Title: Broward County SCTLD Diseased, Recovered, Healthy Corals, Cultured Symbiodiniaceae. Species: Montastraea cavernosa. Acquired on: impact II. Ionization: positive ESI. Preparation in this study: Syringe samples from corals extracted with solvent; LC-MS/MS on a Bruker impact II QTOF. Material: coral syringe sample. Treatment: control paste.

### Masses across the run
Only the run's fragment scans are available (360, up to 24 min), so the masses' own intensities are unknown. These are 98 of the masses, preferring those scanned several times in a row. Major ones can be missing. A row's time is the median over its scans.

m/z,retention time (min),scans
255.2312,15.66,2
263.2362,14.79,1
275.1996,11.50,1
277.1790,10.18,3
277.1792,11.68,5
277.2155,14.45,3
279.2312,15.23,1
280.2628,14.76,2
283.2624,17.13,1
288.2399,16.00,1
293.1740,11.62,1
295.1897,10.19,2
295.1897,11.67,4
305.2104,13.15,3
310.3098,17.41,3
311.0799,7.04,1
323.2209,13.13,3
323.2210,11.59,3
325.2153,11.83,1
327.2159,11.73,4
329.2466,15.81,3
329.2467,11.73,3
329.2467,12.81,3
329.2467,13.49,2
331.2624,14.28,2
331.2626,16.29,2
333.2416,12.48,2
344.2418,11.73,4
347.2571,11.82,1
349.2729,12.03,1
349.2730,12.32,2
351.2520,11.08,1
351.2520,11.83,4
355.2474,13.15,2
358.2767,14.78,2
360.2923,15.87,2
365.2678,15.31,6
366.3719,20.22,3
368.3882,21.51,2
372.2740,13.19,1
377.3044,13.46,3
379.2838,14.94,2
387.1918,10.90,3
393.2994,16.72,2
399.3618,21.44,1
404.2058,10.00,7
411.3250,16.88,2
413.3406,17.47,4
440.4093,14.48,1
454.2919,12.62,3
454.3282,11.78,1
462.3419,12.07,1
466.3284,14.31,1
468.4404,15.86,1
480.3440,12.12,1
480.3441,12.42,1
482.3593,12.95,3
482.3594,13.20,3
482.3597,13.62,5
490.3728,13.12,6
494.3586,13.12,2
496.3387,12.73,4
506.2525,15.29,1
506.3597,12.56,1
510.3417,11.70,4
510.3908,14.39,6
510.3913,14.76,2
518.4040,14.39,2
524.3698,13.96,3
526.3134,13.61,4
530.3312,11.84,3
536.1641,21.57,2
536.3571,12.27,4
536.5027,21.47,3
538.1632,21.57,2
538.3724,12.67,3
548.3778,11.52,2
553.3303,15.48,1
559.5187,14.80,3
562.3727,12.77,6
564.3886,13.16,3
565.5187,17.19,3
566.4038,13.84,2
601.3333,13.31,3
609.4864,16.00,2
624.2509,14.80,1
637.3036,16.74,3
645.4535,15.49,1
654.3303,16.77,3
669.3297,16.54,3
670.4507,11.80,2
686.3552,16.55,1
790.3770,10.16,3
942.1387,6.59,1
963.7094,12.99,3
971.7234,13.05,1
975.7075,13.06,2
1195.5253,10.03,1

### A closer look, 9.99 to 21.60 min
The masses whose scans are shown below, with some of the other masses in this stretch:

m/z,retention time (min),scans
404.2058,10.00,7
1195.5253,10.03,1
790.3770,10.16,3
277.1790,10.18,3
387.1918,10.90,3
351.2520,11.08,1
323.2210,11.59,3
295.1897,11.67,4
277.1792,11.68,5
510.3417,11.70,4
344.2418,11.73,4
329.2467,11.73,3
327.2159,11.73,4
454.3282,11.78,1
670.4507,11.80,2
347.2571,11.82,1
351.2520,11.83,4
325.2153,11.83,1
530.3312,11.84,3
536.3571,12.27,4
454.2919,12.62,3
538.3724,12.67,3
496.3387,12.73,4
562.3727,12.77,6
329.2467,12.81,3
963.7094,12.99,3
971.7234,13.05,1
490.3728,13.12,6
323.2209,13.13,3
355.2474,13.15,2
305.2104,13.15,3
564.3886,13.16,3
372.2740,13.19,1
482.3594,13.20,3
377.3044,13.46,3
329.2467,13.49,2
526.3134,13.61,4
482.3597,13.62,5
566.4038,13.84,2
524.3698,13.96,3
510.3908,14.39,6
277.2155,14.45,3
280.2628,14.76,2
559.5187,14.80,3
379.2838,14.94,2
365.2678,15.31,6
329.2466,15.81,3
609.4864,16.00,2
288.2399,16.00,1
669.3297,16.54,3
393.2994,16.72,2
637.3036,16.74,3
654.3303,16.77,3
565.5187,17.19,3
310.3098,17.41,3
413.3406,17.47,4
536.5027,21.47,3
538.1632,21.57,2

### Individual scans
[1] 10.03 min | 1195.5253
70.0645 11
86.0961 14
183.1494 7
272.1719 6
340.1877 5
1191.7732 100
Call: Fragments with one fitting formula: 86.0961 C5H12N+, 70.0645 C4H8N+.

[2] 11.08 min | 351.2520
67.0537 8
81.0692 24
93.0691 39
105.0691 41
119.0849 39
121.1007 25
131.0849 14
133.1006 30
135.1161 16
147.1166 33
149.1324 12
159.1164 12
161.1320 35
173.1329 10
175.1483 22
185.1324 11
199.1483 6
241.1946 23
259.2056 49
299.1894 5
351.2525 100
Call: Likely formula C21H34O4 ([M+H]+, ion C21H35O4+).
Peak assignments: 67.0537: C5H7+; 81.0692: C6H9+; 93.0691: C7H9+; 105.0691: C8H9+; 119.0849: C9H11+; 121.1007: C9H13+; 131.0849: C10H11+; 133.1006: C10H13+; 135.1161: C10H15+; 147.1166: C11H15+; 149.1324: C11H17+; 159.1164: C12H15+; 161.1320: C12H17+; 175.1483: C13H19+; 185.1324: C14H17+; 241.1946: C18H25+; 259.2056: C18H27O+; 351.2525: precursor

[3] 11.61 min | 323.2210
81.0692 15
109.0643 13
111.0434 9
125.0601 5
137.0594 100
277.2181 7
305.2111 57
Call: Likely formula C19H30O4 ([M+H]+, ion C19H31O4+).
Peak assignments: 81.0692: C6H9+; 109.0643: C7H9O+; 111.0434: C6H7O2+; 125.0601: C7H9O2+; 137.0594: C8H9O2+

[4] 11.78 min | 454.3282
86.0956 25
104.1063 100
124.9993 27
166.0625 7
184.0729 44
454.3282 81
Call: Likely the lipid LPC O-14:0 (C22H48NO6P, [M+H]+).
Peak assignments: 86.0956: C5H12N+; 104.1063: C5H14NO+; 124.9993: C2H6O4P+; 166.0625: C5H13NO3P+; 184.0729: C5H15NO4P+; 454.3282: precursor

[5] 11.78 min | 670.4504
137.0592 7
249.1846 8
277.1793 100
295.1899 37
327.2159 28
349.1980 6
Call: Likely formula C18H30O5 ([2M+NH4]+, ion C36H64NO10+). Another ion of the same compound would help confirm this.
Peak assignments: 137.0592: C8H9O2+; 249.1846: C16H25O2+; 277.1793: C17H25O3+; 295.1899: C17H27O4+; 327.2159: C18H31O5+

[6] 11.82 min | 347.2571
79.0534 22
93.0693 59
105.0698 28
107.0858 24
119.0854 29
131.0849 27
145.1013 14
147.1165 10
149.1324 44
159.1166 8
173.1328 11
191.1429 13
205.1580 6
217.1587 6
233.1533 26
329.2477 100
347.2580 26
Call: The ion is C22H35O3+.
Peak assignments: 79.0534: C6H7+; 93.0693: C7H9+; 105.0698: C8H9+; 107.0858: C8H11+; 119.0854: C9H11+; 131.0849: C10H11+; 145.1013: C11H13+; 147.1165: C11H15+; 149.1324: C11H17+; 159.1166: C12H15+; 173.1328: C13H17+; 191.1429: C13H19O+; 205.1580: C14H21O+; 217.1587: C15H21O+; 233.1533: C15H21O2+; 347.2580: precursor

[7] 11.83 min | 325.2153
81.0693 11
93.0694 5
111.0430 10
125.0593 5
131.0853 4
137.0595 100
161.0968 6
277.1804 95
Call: Tentative composition C22H29O2+.
Peak assignments: 81.0693: C6H9+; 93.0694: C7H9+; 111.0430: C6H7O2+; 125.0593: C7H9O2+; 131.0853: C10H11+; 137.0595: C8H9O2+

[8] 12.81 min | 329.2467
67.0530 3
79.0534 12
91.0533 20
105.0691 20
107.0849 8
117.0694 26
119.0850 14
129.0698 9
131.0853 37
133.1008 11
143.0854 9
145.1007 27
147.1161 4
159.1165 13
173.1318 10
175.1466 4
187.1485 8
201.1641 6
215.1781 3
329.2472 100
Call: Likely the lipid FA 22:5;O (C22H34O3, [M+H-H2O]+).
Peak assignments: 67.0530: C5H7+; 79.0534: C6H7+; 91.0533: C7H7+; 105.0691: C8H9+; 107.0849: C8H11+; 117.0694: C9H9+; 119.0850: C9H11+; 129.0698: C10H9+; 131.0853: C10H11+; 133.1008: C10H13+; 143.0854: C11H11+; 145.1007: C11H13+; 147.1161: C11H15+; 159.1165: C12H15+; 173.1318: C13H17+; 175.1466: C13H19+; 215.1781: C16H23+; 329.2472: precursor

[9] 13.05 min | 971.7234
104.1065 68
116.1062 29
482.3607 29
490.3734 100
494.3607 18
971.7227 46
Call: Fragments with one fitting formula: 116.1062 C6H14NO+, 104.1065 C5H14NO+. Possible markers: 104.1065 (choline).

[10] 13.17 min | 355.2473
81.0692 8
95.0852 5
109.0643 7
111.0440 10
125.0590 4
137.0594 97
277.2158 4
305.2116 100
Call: Tentative composition C20H35O5+. Another ion of the same compound would help confirm this.
Peak assignments: 81.0692: C6H9+; 95.0852: C7H11+; 109.0643: C7H9O+; 111.0440: C6H7O2+; 125.0590: C7H9O2+; 137.0594: C8H9O2+; 277.2158: C18H29O2+

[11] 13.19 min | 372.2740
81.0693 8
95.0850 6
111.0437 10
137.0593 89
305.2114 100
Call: The ion is C20H38NO5+. This scan alone may not settle the call.

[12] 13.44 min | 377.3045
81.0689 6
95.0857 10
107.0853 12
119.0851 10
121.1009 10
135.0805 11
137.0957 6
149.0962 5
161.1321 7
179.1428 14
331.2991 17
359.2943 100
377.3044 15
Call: The ion is C24H41O3+.

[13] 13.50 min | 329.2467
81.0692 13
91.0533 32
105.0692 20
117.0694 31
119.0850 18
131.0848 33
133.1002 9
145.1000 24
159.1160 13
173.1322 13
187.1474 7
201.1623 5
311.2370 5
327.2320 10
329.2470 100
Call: Likely the lipid FA 22:5;O (C22H34O3, [M+H-H2O]+).
Peak assignments: 81.0692: C6H9+; 91.0533: C7H7+; 105.0692: C8H9+; 117.0694: C9H9+; 119.0850: C9H11+; 131.0848: C10H11+; 133.1002: C10H13+; 145.1000: C11H13+; 159.1160: C12H15+; 173.1322: C13H17+; 187.1474: C14H19+; 201.1623: C15H21+; 329.2470: precursor

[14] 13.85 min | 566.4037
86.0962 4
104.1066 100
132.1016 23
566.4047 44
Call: Tentative composition C32H56NO7+.
Peak assignments: 86.0962: C5H12N+; 104.1066: C5H14NO+; 132.1016: C6H14NO2+; 566.4047: precursor

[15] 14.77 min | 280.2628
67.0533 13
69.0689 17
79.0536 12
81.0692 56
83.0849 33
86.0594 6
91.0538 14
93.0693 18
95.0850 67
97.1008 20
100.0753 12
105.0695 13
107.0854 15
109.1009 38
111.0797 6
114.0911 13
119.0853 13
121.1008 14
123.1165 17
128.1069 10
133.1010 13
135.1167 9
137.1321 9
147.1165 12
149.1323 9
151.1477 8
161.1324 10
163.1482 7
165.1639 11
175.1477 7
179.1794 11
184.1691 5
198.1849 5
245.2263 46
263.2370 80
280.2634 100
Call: The ion is C18H34NO+. Class: Fatty Acyls.
Peak assignments: 67.0533: C5H7+; 69.0689: C5H9+; 79.0536: C6H7+; 81.0692: C6H9+; 83.0849: C6H11+; 86.0594: C4H8NO+; 91.0538: C7H7+; 93.0693: C7H9+; 95.0850: C7H11+; 97.1008: C7H13+; 100.0753: C5H10NO+; 105.0695: C8H9+; 107.0854: C8H11+; 109.1009: C8H13+; 111.0797: C7H11O+; 114.0911: C6H12NO+; 119.0853: C9H11+; 121.1008: C9H13+; 123.1165: C9H15+; 128.1069: C7H14NO+; 133.1010: C10H13+; 135.1167: C10H15+; 137.1321: C10H17+; 147.1165: C11H15+; 149.1323: C11H17+; 151.1477: C11H19+; 163.1482: C12H19+; 165.1639: C12H21+; 179.1794: C13H23+; 184.1691: C11H22NO+; 198.1849: C12H24NO+; 245.2263: C18H29+; 280.2634: precursor

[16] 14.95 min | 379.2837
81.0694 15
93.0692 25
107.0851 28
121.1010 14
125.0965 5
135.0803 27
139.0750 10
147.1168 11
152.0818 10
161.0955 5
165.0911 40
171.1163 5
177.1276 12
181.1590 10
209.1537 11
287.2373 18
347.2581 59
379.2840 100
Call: Neutral losses: CH4O to 347.2581. Fragments with one fitting formula: 171.1163 C13H15+, 139.0750 C8H11O2+, 135.0803 C9H11O+, 121.1010 C9H13+, 107.0851 C8H11+, 93.0692 C7H9+, 81.0694 C6H9+.

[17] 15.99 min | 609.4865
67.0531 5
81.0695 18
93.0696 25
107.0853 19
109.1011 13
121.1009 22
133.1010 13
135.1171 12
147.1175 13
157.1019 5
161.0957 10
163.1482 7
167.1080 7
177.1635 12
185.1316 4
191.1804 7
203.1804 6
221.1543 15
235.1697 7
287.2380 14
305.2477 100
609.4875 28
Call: The ion is C40H65O4+.

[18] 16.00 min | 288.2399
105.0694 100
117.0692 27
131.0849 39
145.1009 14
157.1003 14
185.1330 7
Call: Unknown.

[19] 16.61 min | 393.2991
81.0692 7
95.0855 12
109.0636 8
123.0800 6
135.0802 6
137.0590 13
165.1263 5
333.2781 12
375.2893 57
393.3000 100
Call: The ion is C24H41O4+.
Peak assignments: 81.0692: C6H9+; 95.0855: C7H11+; 109.0636: C7H9O+; 123.0800: C8H11O+; 135.0802: C9H11O+; 137.0590: C8H9O2+; 165.1263: C11H17O+; 333.2781: C22H37O2+; 393.3000: precursor

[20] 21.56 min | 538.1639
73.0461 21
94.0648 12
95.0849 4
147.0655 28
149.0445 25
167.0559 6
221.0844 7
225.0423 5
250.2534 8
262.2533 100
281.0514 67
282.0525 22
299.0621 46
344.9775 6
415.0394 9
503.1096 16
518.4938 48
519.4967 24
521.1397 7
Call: Fragments with one fitting formula: 167.0559 C6H7N4O2+, 147.0655 C7H7N4+, 94.0648 C6H8N+.

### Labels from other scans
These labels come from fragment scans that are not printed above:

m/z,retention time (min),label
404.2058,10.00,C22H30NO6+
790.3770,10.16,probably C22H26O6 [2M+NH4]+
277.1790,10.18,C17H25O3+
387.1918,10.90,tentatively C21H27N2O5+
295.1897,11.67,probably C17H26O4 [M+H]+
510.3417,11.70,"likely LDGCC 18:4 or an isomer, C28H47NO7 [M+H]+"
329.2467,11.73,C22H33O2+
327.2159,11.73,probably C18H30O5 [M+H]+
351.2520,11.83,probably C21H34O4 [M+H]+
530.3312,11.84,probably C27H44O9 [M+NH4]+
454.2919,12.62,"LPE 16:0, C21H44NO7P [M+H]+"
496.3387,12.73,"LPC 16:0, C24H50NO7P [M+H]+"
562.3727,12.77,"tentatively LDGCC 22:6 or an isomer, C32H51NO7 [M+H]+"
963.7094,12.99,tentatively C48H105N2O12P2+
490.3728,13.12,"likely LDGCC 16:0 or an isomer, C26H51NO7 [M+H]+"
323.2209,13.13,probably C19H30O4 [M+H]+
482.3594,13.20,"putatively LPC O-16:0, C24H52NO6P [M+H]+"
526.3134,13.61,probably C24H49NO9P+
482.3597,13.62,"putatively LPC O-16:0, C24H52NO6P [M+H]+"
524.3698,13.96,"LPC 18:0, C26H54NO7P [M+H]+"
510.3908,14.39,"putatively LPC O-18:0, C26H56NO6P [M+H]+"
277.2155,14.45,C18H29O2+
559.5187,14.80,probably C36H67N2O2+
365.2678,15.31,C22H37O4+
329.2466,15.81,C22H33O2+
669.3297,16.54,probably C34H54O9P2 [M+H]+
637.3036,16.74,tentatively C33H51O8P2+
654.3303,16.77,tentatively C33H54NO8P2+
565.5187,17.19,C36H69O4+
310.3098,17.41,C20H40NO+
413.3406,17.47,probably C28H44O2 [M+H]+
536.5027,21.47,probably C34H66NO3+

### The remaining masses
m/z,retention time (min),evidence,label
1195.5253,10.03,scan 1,unknown
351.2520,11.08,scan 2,probably C21H34O4 [M+H]+
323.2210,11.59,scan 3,probably C19H30O4 [M+H]+
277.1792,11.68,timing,probably [M+H-H2O]+ of the molecule that gives 295.1897 (C17H26O4)
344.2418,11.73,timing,probably [M+NH4]+ of the molecule that gives 327.2159 (C18H30O5)
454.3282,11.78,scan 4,"likely LPC O-14:0, C22H48NO6P [M+H]+"
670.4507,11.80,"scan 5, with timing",probably [2M+NH4]+ of the molecule that gives 327.2159 (C18H30O5)
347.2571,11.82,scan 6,C22H35O3+
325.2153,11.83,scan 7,tentatively C22H29O2+
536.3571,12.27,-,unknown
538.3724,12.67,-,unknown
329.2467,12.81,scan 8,"likely FA 22:5;O, C22H34O3 [M+H-H2O]+"
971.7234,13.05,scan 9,unknown
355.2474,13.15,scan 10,tentatively C20H35O5+
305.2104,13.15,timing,probably [M+H-H2O]+ of the molecule that gives 323.2209 (C19H30O4)
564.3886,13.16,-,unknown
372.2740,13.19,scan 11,probably C20H38NO5+
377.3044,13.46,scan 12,probably C24H41O3+
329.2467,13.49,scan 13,"likely FA 22:5;O, C22H34O3 [M+H-H2O]+"
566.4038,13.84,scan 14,tentatively C32H56NO7+
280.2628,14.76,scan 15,C18H34NO+
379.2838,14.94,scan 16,unknown
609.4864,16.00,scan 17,probably C40H65O4+
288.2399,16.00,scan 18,unknown
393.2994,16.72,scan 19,C24H41O4+
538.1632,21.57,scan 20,unknown

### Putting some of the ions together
- At 11.67 min, 2 masses probably come from one molecule, C17H26O4: 295.1897 [M+H]+ and 277.1792 [M+H-H2O]+.
- At 11.73 min, 3 masses probably come from one molecule, C18H30O5: 327.2159 [M+H]+, 344.2418 [M+NH4]+ and 670.4507 [2M+NH4]+.
- At 13.13 min, 2 masses probably come from one molecule, C19H30O4: 323.2209 [M+H]+ and 305.2104 [M+H-H2O]+.